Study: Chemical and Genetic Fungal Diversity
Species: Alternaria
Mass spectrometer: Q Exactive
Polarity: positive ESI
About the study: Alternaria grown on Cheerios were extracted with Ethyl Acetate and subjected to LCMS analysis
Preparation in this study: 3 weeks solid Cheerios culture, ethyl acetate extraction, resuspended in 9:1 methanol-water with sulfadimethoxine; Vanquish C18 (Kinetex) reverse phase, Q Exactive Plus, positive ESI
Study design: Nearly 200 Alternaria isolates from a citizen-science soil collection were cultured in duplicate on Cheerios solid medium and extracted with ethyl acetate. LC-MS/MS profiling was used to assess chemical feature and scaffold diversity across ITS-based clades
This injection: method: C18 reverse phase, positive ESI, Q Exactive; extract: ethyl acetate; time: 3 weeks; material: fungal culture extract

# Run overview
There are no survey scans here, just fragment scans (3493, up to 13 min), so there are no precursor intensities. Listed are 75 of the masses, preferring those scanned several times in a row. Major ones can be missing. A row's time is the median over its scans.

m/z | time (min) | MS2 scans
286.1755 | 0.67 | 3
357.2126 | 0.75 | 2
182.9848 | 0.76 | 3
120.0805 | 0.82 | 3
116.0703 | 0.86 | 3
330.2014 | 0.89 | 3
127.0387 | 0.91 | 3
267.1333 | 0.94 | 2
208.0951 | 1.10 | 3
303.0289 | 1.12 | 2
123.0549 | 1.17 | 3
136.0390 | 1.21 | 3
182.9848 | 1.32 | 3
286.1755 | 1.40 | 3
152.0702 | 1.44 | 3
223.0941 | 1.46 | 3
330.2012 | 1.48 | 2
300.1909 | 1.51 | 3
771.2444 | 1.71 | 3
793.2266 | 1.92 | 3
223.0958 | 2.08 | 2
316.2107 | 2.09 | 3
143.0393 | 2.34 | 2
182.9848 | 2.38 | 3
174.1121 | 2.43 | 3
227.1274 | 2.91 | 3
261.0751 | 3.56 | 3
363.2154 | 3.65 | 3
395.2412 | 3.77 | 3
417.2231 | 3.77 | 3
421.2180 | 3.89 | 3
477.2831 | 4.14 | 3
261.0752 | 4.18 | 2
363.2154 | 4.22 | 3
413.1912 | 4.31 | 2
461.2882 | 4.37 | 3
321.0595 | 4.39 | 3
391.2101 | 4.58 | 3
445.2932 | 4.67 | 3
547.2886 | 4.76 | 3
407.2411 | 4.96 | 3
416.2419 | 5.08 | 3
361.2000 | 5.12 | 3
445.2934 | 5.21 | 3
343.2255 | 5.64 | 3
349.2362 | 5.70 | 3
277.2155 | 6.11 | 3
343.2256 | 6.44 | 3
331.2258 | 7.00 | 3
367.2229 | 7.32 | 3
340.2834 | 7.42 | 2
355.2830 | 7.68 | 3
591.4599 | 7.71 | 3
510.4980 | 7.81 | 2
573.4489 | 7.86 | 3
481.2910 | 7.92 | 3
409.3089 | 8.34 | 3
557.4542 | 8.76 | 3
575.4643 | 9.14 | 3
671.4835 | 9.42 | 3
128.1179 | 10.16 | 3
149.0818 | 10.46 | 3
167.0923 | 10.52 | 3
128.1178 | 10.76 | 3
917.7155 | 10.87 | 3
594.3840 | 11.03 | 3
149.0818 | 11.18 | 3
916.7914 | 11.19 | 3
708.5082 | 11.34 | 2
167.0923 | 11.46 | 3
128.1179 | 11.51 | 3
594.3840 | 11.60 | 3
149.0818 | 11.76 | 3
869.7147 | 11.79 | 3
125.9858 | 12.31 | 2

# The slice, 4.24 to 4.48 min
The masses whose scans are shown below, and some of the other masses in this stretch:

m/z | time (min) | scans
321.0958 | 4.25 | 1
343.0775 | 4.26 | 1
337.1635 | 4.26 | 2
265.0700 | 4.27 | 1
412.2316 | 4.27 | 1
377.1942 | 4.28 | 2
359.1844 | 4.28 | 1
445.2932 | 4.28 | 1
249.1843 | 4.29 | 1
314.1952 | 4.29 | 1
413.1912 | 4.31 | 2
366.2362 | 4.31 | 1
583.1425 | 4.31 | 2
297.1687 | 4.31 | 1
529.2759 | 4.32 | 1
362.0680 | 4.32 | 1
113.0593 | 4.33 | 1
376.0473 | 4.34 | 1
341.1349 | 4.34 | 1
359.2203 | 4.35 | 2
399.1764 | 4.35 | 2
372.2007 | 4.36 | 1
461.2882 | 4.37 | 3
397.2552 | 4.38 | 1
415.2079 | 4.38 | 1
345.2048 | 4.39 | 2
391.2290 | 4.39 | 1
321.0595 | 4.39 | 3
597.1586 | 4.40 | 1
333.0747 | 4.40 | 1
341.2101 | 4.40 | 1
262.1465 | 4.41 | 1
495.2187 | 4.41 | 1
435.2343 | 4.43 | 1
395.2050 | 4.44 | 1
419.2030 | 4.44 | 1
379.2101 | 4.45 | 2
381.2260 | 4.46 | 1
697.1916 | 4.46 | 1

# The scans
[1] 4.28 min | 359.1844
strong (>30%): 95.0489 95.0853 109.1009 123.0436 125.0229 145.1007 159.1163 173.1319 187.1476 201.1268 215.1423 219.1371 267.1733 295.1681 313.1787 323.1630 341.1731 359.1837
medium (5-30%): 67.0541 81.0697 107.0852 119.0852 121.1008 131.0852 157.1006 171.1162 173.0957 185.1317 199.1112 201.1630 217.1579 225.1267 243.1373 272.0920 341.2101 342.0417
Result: The ion is C21H27O5+.
Annotated peaks:
  359.1837: precursor
  341.1731: C21H25O4+ (H2O lost)
  323.1630: C21H23O3+ (2 H2O lost)
  313.1787: C20H25O3+ (CH2O2 lost)
  295.1681: C20H23O2+ (CH2O2 + H2O lost)
  267.1733: C19H23O+ (C2H4O4 lost)
  243.1373: C16H19O2+ (C5H8O3 lost)
  225.1267: C16H17O+ (C5H10O4 lost)
  219.1371: C14H19O2+ (C7H8O3 lost)
  217.1579: C15H21O+ (C6H6O4 lost)
  215.1423: C15H19O+ (C6H8O4 lost)
  201.1630: C15H21+ (C6H6O5 lost)
  201.1268: C14H17O+ (C7H10O4 lost)
  199.1112: C14H15O+ (C7H12O4 lost)
  187.1476: C14H19+ (C7H8O5 lost)
  185.1317: C14H17+ (C7H10O5 lost)
  173.1319: C13H17+ (C8H10O5 lost)
  173.0957: C12H13O+ (C9H14O4 lost)
  171.1162: C13H15+ (C8H12O5 lost)
  159.1163: C12H15+
  157.1006: C12H13+
  145.1007: C11H13+
  131.0852: C10H11+
  125.0229: C6H5O3+
  123.0436: C7H7O2+
  121.1008: C9H13+
  119.0852: C9H11+
  109.1009: C8H13+
  107.0852: C8H11+
  95.0853: C7H11+
  95.0489: C6H7O+
  81.0697: C6H9+
  67.0541: C5H7+

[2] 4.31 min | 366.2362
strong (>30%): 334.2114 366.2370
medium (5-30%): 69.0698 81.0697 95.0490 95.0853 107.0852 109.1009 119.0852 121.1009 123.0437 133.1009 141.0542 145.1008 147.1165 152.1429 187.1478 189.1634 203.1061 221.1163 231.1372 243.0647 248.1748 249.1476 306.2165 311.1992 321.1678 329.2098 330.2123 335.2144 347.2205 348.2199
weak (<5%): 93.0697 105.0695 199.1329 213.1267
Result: Neutral losses: C2H4O2 to 306.2165. By mass alone: 152.1429 C10H18N+, 147.1165 C11H15+, 145.1008 C11H13+, 141.0542 C7H9O3+, 133.1009 C10H13+, 123.0437 C7H7O2+, 121.1009 C9H13+, 119.0852 C9H11+, 109.1009 C8H13+, 107.0852 C8H11+, 105.0695 C8H9+, 95.0853 C7H11+, 95.0490 C6H7O+, 93.0697 C7H9+, 81.0697 C6H9+, 69.0698 C5H9+.

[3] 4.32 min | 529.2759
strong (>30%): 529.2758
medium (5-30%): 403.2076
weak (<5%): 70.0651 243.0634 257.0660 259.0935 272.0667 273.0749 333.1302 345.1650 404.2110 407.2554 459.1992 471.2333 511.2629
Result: Ion formula probably C28H42NaO8+.
Annotated peaks:
  529.2758: precursor
  471.2333: C25H36NaO7+ (C3H6O lost)
  459.1992: C23H32NaO8+ (C5H10 lost)
  403.2076: C21H32NaO6+ (C7H10O2 lost)
  333.1302: C16H22NaO6+ (C12H20O2 lost)
  273.0749: C15H13O5+

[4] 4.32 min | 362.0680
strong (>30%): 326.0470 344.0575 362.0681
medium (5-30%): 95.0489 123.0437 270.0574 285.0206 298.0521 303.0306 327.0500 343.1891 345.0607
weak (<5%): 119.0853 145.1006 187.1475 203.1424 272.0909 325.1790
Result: Ion C17H16NO6S+, likely [M+H]+ of C17H15NO6S; structure open.
Annotated peaks:
  362.0681: precursor
  344.0575: C17H14NO5S+ (H2O lost)
  326.0470: C17H12NO4S+ (2 H2O lost)
  303.0306: C15H11O5S+ (C2H5NO lost)
  298.0521: C16H12NO3S+ (CH2O2 + H2O lost)
  285.0206: C15H9O4S+ (C2H7NO2 lost)
  270.0574: C15H12NO2S+ (C2H4O4 lost)
  145.1006: C11H13+
  123.0437: C7H7O2+
  95.0489: C6H7O+

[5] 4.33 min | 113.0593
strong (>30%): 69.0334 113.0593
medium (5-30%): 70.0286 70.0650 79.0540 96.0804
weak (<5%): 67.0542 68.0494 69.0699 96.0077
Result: By mass alone: 79.0540 C6H7+, 70.0286 C3H4NO+, 69.0334 C4H5O+, 68.0494 C4H6N+, 67.0542 C5H7+.

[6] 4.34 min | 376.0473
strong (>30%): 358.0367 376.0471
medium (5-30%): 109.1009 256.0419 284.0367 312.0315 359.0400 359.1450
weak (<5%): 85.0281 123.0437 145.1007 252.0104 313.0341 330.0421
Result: Ion C17H14NO7S+, likely [M+H]+ of C17H13NO7S; structure open.
Annotated peaks:
  376.0471: precursor
  358.0367: C17H12NO6S+ (H2O lost)
  330.0421: C16H12NO5S+ (CH2O2 lost)
  312.0315: C16H10NO4S+ (CH2O2 + H2O lost)
  284.0367: C15H10NO3S+ (C2H4O4 lost)
  256.0419: C14H10NO2S+ (C3H4O5 lost)
  85.0281: C4H5O2+

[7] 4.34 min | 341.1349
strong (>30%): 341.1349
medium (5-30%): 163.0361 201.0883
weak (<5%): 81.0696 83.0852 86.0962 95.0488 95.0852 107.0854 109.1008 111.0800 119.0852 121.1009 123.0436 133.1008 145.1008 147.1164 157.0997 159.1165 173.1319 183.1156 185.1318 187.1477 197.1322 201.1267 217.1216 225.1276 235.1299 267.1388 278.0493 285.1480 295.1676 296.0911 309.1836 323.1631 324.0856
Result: By mass alone: 173.1319 C13H17+, 159.1165 C12H15+, 147.1164 C11H15+, 145.1008 C11H13+, 133.1008 C10H13+, 123.0436 C7H7O2+, 121.1009 C9H13+, 119.0852 C9H11+, 111.0800 C7H11O+, 109.1008 C8H13+, 107.0854 C8H11+, 95.0852 C7H11+, 95.0488 C6H7O+, 86.0962 C5H12N+, 83.0852 C6H11+, 81.0696 C6H9+.

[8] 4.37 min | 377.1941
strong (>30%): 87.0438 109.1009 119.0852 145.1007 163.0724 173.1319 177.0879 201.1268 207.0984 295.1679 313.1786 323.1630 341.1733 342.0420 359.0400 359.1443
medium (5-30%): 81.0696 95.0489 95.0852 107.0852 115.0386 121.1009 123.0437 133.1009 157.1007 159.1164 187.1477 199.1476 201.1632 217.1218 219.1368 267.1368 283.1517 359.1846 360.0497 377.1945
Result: Ion formula probably C21H29O6+.
Annotated peaks:
  377.1945: precursor
  359.1846: C21H27O5+ (H2O lost)
  341.1733: C21H25O4+ (2 H2O lost)
  323.1630: C21H23O3+ (3 H2O lost)
  313.1786: C20H25O3+ (CH2O2 + H2O lost)
  295.1679: C20H23O2+
  267.1368: C18H19O2+
  219.1368: C14H19O2+ (C7H10O4 lost)
  217.1218: C14H17O2+ (C7H12O4 lost)
  201.1632: C15H21+ (C6H8O6 lost)
  201.1268: C14H17O+ (C7H12O5 lost)
  199.1476: C15H19+ (C6H10O6 lost)
  187.1477: C14H19+ (C7H10O6 lost)
  173.1319: C13H17+
  159.1164: C12H15+
  157.1007: C12H13+
  145.1007: C11H13+
  133.1009: C10H13+
  123.0437: C7H7O2+
  121.1009: C9H13+
  119.0852: C9H11+
  115.0386: C5H7O3+
  109.1009: C8H13+
  107.0852: C8H11+
  95.0852: C7H11+
  95.0489: C6H7O+
  87.0438: C4H7O2+
  81.0696: C6H9+

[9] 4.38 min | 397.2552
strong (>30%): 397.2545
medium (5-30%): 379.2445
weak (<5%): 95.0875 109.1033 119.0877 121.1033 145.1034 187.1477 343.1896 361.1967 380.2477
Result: Ion C20H38NaO6+, likely [M+Na]+ of C20H38O6; structure open. A better scan would help confirm this.
Annotated peaks:
  397.2545: precursor
  379.2445: C20H36NaO5+ (H2O lost)

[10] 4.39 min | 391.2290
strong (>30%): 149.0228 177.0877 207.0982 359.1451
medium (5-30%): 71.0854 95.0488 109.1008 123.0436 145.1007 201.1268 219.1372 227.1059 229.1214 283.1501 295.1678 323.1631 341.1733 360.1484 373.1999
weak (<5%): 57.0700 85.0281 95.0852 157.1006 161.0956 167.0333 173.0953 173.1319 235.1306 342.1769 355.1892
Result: Ion formula probably C15H31N6O6+.

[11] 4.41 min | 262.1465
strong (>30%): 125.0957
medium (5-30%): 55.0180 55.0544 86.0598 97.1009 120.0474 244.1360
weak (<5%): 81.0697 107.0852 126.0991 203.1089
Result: Ion C12H24NO3S+, likely [M+H]+ of C12H23NO3S; structure open.
Annotated peaks:
  244.1360: C12H22NO2S+ (H2O lost)
  125.0957: C8H13O+ (C4H11NO2S lost)
  120.0474: C4H10NOS+ (C8H14O2 lost)
  97.1009: C7H13+ (C5H11NO3S lost)
  86.0598: C4H8NO+ (C8H16O2S lost)
  55.0544: C4H7+
  55.0180: C3H3O+

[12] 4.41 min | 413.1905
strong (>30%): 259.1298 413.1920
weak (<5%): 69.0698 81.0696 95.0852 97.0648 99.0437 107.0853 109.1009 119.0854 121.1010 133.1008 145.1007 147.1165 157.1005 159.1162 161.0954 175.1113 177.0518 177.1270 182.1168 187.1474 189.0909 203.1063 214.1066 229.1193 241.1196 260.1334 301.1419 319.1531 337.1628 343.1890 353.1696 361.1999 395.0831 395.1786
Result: Ion formula probably C22H30NaO6+. A better scan would help confirm this.
Annotated peaks:
  413.1920: precursor
  361.1999: C21H29O5+ (CHNaO lost)
  343.1890: C21H27O4+ (CH3NaO2 lost)
  337.1628: C18H25O6+ (C4H5Na lost)
  319.1531: C18H23O5+ (C4H7NaO lost)
  301.1419: C18H21O4+ (C4H9NaO2 lost)
  259.1298: C14H20NaO3+ (C8H10O3 lost)
  241.1196: C14H18NaO2+ (C8H12O4 lost)
  229.1193: C13H18NaO2+ (C9H12O4 lost)
  203.1063: C13H15O2+
  189.0909: C12H13O2+
  177.1270: C12H17O+
  177.0518: C8H10NaO3+
  175.1113: C12H15O+
  161.0954: C11H13O+
  159.1162: C12H15+
  157.1005: C12H13+
  147.1165: C11H15+
  145.1007: C11H13+
  133.1008: C10H13+
  119.0854: C9H11+
  109.1009: C8H13+
  107.0853: C8H11+
  99.0437: C5H7O2+
  97.0648: C6H9O+
  95.0852: C7H11+
  81.0696: C6H9+
  69.0698: C5H9+

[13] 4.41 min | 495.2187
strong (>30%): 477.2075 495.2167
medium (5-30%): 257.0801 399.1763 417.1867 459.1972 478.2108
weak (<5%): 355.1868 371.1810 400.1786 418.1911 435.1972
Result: Ion C23H36NaO10+, likely [M+Na]+ of C23H36O10; structure open.
Annotated peaks:
  495.2167: precursor
  477.2075: C23H34NaO9+ (H2O lost)
  435.1972: C21H32NaO8+ (C2H4O2 lost)
  417.1867: C21H30NaO7+ (C2H6O3 lost)
  257.0801: C15H13O4+

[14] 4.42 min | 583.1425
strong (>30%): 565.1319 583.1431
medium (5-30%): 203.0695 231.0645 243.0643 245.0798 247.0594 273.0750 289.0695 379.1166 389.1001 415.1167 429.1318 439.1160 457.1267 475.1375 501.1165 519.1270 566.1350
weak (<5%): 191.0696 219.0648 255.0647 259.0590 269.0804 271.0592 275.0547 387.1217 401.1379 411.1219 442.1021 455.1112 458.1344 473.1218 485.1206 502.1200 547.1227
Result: The ion is C29H27O13+.
Annotated peaks:
  583.1431: precursor
  565.1319: C29H25O12+ (H2O lost)
  547.1227: C29H23O11+ (2 H2O lost)
  519.1270: C28H23O10+ (CH2O2 + H2O lost)
  501.1165: C28H21O9+
  485.1206: C28H21O8+
  475.1375: C27H23O8+ (C2H4O5 lost)
  473.1218: C27H21O8+ (C2H6O5 lost)
  457.1267: C27H21O7+ (C2H6O6 lost)
  455.1112: C27H19O7+
  439.1160: C27H19O6+
  429.1318: C26H21O6+ (C3H6O7 lost)
  415.1167: C25H19O6+ (C4H8O7 lost)
  411.1219: C26H19O5+ (C3H8O8 lost)
  401.1379: C25H21O5+ (C4H6O8 lost)
  389.1001: C23H17O6+ (C6H10O7 lost)
  387.1217: C24H19O5+ (C5H8O8 lost)
  379.1166: C22H19O6+
  289.0695: C15H13O6+
  275.0547: C14H11O6+
  273.0750: C15H13O5+
  271.0592: C15H11O5+
  269.0804: C16H13O4+
  259.0590: C14H11O5+
  255.0647: C15H11O4+
  247.0594: C13H11O5+
  245.0798: C14H13O4+
  243.0643: C14H11O4+
  231.0645: C13H11O4+
  219.0648: C12H11O4+
  203.0695: C12H11O3+
  191.0696: C11H11O3+

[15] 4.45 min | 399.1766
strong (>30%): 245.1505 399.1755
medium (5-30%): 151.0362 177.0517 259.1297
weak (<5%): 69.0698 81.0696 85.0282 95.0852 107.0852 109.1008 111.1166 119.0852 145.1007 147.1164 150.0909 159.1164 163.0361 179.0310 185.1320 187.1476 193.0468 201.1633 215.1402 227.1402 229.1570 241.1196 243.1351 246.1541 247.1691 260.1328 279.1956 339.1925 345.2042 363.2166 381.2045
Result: Formula candidates: C21H28NaO6+, score 0.16. By mass alone: 147.1164 C11H15+, 145.1007 C11H13+, 111.1166 C8H15+, 109.1008 C8H13+, 69.0698 C5H9+.

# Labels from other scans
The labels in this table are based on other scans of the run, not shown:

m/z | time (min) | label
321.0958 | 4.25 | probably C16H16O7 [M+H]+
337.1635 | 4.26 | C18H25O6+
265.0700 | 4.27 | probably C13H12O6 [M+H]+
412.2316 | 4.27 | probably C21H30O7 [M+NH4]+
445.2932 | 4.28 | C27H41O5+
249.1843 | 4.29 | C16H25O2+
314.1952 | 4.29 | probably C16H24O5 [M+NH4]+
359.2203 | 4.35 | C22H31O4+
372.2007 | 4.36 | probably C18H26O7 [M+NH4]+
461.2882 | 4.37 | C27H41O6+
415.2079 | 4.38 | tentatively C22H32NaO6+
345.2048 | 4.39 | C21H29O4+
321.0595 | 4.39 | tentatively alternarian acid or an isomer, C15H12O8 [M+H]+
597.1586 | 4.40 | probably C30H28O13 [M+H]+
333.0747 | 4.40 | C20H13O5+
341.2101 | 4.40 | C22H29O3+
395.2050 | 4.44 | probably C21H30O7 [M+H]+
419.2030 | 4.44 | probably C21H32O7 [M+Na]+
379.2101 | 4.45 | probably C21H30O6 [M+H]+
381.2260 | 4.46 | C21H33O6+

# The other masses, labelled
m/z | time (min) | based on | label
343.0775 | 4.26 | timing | probably [M+Na]+ of the molecule that gives 321.0958 (C16H16O7)
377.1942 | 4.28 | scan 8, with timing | probably [M+H-H2O]+ of the molecule that gives 412.2316 (C21H30O7)
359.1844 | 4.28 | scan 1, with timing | probably [M+H-2H2O]+ of the molecule that gives 412.2316 (C21H30O7)
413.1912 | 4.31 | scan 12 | tentatively C22H30NaO6+
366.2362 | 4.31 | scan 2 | unknown
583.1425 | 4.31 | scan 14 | C29H27O13+
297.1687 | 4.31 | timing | probably [M+H]+ of the molecule that gives 314.1952 (C16H24O5)
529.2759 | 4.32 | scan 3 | tentatively C28H42NaO8+
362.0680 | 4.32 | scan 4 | probably C17H15NO6S [M+H]+
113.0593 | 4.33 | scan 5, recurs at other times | unknown (perhaps background, or a peak's tail)
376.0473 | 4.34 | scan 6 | probably C17H13NO7S [M+H]+
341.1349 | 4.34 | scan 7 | unknown
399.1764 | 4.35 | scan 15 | unknown
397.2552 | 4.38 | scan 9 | probably C20H38O6 [M+Na]+
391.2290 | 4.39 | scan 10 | tentatively C15H31N6O6+
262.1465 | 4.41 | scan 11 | probably C12H23NO3S [M+H]+
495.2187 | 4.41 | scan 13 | probably C23H36O10 [M+Na]+
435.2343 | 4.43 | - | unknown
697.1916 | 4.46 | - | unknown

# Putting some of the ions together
- At 4.25 min, 2 masses probably come from one molecule, C16H16O7: 321.0958 [M+H]+ and 343.0775 [M+Na]+.
- At 4.27 min, 3 masses probably come from one molecule, C21H30O7: 412.2316 [M+NH4]+, 377.1942 [M+H-H2O]+ and 359.1844 [M+H-2H2O]+.
- At 4.29 min, 2 masses probably come from one molecule, C16H24O5: 314.1952 [M+NH4]+ and 297.1687 [M+H]+.